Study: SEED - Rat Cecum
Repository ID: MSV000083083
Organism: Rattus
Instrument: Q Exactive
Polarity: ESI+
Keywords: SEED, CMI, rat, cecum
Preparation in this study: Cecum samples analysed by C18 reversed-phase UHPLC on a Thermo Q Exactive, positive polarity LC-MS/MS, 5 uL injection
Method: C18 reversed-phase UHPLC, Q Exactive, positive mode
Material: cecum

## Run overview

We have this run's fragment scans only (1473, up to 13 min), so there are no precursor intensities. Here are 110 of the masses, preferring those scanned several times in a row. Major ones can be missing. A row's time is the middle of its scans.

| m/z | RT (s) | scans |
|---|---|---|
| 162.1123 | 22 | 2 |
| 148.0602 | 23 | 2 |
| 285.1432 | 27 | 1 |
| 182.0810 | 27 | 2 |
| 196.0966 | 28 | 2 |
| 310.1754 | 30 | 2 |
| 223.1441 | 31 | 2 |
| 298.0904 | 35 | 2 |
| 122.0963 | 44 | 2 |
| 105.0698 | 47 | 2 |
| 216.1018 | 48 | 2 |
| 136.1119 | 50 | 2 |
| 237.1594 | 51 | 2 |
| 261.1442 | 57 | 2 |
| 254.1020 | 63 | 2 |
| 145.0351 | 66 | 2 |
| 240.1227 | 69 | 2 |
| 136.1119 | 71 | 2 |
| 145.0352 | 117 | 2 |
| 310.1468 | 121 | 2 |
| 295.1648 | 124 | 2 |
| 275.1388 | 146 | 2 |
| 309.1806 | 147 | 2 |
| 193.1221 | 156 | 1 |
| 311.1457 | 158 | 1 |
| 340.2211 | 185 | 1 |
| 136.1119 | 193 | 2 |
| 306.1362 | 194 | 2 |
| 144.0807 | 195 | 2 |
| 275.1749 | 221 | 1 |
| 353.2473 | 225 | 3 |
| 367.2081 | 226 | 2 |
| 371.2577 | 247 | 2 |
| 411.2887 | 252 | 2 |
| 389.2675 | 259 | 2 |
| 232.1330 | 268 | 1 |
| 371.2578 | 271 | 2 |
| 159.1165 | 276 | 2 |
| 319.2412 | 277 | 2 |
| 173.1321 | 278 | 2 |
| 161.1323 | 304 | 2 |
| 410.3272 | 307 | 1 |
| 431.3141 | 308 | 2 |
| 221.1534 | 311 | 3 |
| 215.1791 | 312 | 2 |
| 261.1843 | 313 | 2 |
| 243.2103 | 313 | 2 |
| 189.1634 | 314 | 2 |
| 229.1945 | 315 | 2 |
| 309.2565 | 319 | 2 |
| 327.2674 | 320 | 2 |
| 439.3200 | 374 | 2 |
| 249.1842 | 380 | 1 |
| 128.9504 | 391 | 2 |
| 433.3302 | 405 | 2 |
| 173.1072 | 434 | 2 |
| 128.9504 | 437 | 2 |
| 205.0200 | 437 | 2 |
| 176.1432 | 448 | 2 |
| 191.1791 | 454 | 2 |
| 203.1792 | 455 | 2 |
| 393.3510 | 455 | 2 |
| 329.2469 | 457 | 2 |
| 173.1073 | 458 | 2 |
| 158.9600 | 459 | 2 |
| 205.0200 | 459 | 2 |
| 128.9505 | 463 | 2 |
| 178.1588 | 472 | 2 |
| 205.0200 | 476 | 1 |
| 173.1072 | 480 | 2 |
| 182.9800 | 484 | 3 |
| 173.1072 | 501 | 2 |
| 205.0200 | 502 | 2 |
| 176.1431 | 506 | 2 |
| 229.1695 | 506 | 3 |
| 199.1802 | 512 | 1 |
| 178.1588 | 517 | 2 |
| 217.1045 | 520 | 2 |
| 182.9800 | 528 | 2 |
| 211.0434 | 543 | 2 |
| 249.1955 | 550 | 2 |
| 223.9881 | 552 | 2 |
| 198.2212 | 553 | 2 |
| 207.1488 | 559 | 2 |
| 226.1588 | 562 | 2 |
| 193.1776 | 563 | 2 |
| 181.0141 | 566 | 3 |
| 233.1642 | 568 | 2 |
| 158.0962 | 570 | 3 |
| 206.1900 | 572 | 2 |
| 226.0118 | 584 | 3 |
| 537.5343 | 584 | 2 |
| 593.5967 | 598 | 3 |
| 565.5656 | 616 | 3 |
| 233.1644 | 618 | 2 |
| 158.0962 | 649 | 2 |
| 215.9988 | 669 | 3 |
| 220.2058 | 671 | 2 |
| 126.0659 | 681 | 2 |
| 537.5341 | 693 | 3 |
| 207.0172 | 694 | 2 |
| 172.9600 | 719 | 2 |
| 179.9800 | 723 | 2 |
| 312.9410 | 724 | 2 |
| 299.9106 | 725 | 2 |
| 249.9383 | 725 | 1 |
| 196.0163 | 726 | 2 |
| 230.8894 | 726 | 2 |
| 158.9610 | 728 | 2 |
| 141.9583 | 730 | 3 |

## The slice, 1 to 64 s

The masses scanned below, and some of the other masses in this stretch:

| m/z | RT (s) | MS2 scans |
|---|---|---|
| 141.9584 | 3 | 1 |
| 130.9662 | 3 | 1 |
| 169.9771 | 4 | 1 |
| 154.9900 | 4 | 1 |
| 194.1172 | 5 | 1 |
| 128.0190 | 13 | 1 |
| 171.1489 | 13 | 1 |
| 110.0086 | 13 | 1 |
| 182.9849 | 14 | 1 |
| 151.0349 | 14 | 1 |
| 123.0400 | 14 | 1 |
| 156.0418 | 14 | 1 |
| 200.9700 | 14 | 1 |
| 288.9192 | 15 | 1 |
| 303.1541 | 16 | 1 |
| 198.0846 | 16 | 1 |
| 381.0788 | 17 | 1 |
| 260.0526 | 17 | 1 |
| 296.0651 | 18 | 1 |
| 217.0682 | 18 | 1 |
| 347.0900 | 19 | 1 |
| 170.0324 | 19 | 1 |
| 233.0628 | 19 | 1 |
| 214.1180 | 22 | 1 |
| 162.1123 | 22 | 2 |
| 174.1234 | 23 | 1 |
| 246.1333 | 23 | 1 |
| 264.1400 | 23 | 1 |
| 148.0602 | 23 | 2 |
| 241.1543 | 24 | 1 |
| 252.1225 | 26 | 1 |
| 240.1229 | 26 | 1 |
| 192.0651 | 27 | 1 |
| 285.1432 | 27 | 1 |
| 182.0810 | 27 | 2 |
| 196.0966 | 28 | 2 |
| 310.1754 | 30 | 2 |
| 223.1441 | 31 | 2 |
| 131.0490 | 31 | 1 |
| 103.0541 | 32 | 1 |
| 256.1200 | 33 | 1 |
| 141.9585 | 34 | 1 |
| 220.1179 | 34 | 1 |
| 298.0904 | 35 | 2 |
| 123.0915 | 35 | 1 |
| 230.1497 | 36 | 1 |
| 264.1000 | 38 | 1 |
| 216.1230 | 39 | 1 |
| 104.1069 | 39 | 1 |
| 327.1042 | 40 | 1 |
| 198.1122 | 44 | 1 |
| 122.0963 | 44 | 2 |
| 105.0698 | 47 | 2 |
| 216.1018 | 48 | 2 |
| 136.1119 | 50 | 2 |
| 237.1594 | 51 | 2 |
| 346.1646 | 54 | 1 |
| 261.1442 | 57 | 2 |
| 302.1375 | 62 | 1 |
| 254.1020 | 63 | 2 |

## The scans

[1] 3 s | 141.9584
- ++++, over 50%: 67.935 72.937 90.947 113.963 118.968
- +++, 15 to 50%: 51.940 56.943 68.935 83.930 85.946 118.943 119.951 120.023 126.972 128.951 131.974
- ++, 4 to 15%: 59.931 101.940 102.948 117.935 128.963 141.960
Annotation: Likely inorganic or metal-containing ion.

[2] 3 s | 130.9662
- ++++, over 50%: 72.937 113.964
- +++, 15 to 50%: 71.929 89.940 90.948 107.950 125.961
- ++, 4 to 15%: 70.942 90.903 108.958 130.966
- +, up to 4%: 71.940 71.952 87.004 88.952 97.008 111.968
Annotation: Likely inorganic or metal-containing ion.

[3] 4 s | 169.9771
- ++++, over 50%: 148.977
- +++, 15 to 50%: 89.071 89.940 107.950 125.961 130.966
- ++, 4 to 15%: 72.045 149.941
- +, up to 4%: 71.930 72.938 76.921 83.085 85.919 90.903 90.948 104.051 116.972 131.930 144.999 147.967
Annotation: Likely inorganic or metal-containing ion.

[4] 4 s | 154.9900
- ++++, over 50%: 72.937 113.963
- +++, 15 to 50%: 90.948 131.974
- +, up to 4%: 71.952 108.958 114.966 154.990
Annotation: Likely inorganic or metal-containing ion.

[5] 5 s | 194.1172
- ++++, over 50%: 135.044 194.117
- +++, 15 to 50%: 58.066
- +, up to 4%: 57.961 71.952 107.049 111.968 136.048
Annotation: Tentatively (4-carboxyphenyl)methyl-trimethylazanium, C[N+](C)(C)Cc1ccc(C(=O)O)cc1 (C11H16NO2, [M]+).
Possible structures for C11H16NO2 [M]+ (probability): (4-carboxyphenyl)methyl-trimethylazanium, C[N+](C)(C)Cc1ccc(C(=O)O)cc1: 0.58 | (3-carboxyphenyl)methyl-trimethylazanium, C[N+](C)(C)Cc1cccc(C(=O)O)c1: 0.06 | something else: 0.36
Fragment ions: 58.066: C3H8N+ loss of C8H8O2 | 135.044: C8H7O2+ loss of C3H9N | 194.117: C11H16NO2+ (precursor)

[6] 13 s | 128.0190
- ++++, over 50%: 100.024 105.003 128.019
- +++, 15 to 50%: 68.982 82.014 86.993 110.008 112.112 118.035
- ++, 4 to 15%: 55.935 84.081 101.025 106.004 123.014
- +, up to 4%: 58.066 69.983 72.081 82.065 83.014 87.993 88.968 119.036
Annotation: Reads as magnesium adduct ion (MgC3H6NO3+).

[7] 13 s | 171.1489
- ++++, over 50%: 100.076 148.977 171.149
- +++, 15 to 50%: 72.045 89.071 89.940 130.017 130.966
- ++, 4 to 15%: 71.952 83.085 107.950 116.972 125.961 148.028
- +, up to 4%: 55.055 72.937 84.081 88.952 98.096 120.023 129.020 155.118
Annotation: Best ion formula, uncertain: C9H19N2O+.

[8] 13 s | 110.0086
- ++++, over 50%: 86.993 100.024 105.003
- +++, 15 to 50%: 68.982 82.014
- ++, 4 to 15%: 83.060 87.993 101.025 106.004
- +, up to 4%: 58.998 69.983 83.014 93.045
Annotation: Reads as magnesium adduct ion (MgC3H4NO2+).

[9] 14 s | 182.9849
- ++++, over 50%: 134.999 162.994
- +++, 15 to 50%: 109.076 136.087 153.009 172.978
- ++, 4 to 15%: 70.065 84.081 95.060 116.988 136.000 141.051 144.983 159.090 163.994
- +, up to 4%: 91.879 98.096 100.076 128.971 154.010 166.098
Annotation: Likely inorganic or metal-containing ion. A better scan would help confirm this.

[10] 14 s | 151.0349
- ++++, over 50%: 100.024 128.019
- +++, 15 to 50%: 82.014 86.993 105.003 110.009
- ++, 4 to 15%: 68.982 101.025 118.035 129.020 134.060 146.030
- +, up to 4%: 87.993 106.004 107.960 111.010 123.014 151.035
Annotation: Reads as magnesium adduct ion (MgC5H7N2O2+).

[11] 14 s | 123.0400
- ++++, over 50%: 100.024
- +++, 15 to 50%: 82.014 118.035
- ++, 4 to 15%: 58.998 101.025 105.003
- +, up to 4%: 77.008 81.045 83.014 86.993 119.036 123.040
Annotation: Reads as magnesium adduct ion (MgC4H7N2O+).

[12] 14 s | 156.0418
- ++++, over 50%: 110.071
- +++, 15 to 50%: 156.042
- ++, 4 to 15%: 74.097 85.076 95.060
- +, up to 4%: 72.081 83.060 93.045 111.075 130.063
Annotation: Likely inorganic or metal-containing ion. A better scan would help confirm this.

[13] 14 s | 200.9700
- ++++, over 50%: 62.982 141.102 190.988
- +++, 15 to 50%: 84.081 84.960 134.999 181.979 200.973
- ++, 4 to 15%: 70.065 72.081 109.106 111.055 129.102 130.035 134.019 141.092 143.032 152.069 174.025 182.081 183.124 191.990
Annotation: No annotation.

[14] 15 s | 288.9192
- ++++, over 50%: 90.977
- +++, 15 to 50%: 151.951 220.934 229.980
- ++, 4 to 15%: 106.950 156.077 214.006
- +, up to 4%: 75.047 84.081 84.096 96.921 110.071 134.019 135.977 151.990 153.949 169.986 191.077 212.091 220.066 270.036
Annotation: Likely inorganic or metal-containing ion.

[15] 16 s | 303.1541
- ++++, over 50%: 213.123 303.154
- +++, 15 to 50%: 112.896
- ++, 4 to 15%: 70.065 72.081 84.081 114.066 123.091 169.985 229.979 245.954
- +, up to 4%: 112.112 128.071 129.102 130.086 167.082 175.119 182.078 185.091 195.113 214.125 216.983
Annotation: Mass differences fit C6H12O6 to 123.091. Fragments with one fitting formula: 123.091 C7H11N2+, 114.066 C4H8N3O+, 84.081 C5H10N+, 72.081 C4H10N+, 70.065 C4H8N+.

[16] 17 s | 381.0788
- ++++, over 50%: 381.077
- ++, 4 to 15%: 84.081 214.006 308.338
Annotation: Likely inorganic or metal-containing ion. A better scan would help confirm this.

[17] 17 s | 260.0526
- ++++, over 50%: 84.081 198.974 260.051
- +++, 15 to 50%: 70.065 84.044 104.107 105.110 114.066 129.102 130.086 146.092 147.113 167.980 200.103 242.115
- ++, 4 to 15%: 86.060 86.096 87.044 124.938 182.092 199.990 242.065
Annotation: Best ion formula, uncertain: C11H11NNaO5+. Another ion of the same compound would help confirm this.

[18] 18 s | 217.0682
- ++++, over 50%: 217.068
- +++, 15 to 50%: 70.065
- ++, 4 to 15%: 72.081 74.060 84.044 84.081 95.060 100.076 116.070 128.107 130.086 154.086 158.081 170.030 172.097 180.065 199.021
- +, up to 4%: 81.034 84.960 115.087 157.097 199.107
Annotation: Fragments with one fitting formula: 95.060 C5H7N2+, 84.044 C4H6NO+, 81.034 C5H5O+, 74.060 C3H8NO+, 70.065 C4H8N+.

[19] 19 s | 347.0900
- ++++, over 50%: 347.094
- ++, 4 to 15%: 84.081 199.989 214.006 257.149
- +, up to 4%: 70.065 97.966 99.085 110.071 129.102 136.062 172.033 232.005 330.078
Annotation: Fragments with one fitting formula: 136.062 C5H6N5+, 129.102 C6H13N2O+, 110.071 C5H8N3+, 84.081 C5H10N+, 70.065 C4H8N+.

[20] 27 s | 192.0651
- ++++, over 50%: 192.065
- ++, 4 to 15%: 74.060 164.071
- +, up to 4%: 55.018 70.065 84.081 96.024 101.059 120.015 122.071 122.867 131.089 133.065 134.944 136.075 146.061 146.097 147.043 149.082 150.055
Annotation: Best ion formula, uncertain: C10H10NO3+.

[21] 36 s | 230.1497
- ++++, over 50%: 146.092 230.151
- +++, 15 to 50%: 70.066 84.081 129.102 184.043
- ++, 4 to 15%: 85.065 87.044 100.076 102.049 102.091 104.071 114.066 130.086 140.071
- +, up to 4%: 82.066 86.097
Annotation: Best ion formula, uncertain: C10H20N3O3+. Another ion of the same compound would help confirm this.
Fragment ions: 70.066: C4H8N+ loss of C6H12N2O3 | 82.066: C5H8N+ loss of C5H12N2O3 | 84.081: C5H10N+ loss of C5H10N2O3 | 85.065: C5H9O+ loss of C5H11N3O2 | 86.097: C5H12N+ loss of C5H8N2O3 | 87.044: C4H7O2+ loss of C6H13N3O | 100.076: C5H10NO+ loss of C5H10N2O2 | 102.091: C5H12NO+ loss of C5H8N2O2 | 104.071: C4H10NO2+ loss of C6H10N2O | 114.066: C4H8N3O+ loss of C6H12O2 | 129.102: C6H13N2O+ loss of C4H7NO2 | 130.086: C6H12NO2+ loss of C4H8N2O | 140.071: C7H10NO2+ loss of C3H10N2O | 146.092: C5H12N3O2+ loss of C5H8O | 230.151: C10H20N3O3+ (precursor)

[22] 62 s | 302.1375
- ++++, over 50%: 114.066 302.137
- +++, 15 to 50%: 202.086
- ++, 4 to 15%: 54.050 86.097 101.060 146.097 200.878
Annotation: Fragments with one fitting formula: 146.097 C10H12N+, 114.066 C4H8N3O+, 101.060 C5H9O2+, 86.097 C5H12N+.

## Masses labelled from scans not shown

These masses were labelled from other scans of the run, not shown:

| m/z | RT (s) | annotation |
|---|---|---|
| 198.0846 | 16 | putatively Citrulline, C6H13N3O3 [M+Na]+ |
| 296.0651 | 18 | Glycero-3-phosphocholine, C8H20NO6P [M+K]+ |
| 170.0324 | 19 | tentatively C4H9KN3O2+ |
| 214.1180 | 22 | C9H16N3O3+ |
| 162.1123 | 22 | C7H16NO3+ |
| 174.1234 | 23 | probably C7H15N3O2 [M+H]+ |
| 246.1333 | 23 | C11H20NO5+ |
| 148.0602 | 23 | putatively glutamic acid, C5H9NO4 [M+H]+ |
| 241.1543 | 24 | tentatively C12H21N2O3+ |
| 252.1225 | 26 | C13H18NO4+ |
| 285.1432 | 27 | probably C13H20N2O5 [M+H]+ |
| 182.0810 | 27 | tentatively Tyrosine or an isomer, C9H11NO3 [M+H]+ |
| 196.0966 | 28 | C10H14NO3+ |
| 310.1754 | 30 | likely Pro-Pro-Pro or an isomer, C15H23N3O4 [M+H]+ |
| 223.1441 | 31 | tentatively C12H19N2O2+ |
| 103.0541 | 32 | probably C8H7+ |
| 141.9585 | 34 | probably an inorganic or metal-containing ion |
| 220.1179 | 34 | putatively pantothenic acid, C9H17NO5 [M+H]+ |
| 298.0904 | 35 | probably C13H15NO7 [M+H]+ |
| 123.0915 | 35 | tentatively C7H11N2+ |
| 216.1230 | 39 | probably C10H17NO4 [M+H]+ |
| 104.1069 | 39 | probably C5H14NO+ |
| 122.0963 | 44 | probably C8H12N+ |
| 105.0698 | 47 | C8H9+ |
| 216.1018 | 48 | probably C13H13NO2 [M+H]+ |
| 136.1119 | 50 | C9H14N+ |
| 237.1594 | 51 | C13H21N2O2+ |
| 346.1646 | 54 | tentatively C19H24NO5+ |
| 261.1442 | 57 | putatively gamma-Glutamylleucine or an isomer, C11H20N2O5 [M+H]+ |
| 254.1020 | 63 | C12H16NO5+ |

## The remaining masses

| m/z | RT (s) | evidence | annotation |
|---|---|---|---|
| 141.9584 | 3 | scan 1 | probably an inorganic or metal-containing ion |
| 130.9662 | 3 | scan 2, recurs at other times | probably an inorganic or metal-containing ion (perhaps background, or a peak's tail) |
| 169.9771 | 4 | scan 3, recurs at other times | probably an inorganic or metal-containing ion (perhaps background, or a peak's tail) |
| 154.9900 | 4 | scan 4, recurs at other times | probably an inorganic or metal-containing ion (perhaps background, or a peak's tail) |
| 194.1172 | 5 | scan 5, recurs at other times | tentatively (4-carboxyphenyl)methyl-trimethylazanium, C11H16NO2 [M]+, usually a lab contaminant (perhaps background, or a peak's tail) |
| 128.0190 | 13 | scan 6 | probably a magnesium adduct ion |
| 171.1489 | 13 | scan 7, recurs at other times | tentatively C9H19N2O+ (perhaps background, or a peak's tail) |
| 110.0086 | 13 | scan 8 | probably a magnesium adduct ion |
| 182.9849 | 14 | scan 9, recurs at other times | probably an inorganic or metal-containing ion (perhaps background, or a peak's tail) |
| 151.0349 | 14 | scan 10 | probably a magnesium adduct ion |
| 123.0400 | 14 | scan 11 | probably a magnesium adduct ion |
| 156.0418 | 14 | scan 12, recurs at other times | probably an inorganic or metal-containing ion (perhaps background, or a peak's tail) |
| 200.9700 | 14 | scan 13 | no label |
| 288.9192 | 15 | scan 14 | probably an inorganic or metal-containing ion |
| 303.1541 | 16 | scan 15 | no label |
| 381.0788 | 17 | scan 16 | probably an inorganic or metal-containing ion |
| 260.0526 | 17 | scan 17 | tentatively C11H11NNaO5+ |
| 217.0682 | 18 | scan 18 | no label |
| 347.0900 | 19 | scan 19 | no label |
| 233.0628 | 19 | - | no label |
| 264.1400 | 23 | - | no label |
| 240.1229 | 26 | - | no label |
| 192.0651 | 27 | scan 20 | tentatively C10H10NO3+ |
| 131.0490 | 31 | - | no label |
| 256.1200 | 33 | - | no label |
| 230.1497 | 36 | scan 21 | tentatively C10H20N3O3+ |
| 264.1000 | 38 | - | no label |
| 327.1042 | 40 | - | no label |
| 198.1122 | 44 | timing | probably [M+H-H2O]+ of the molecule that gives 216.1230 (C10H17NO4) |
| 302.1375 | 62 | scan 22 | no label |

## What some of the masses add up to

- At 39 s, 2 masses probably come from one molecule, C10H17NO4: 216.1230 [M+H]+ and 198.1122 [M+H-H2O]+.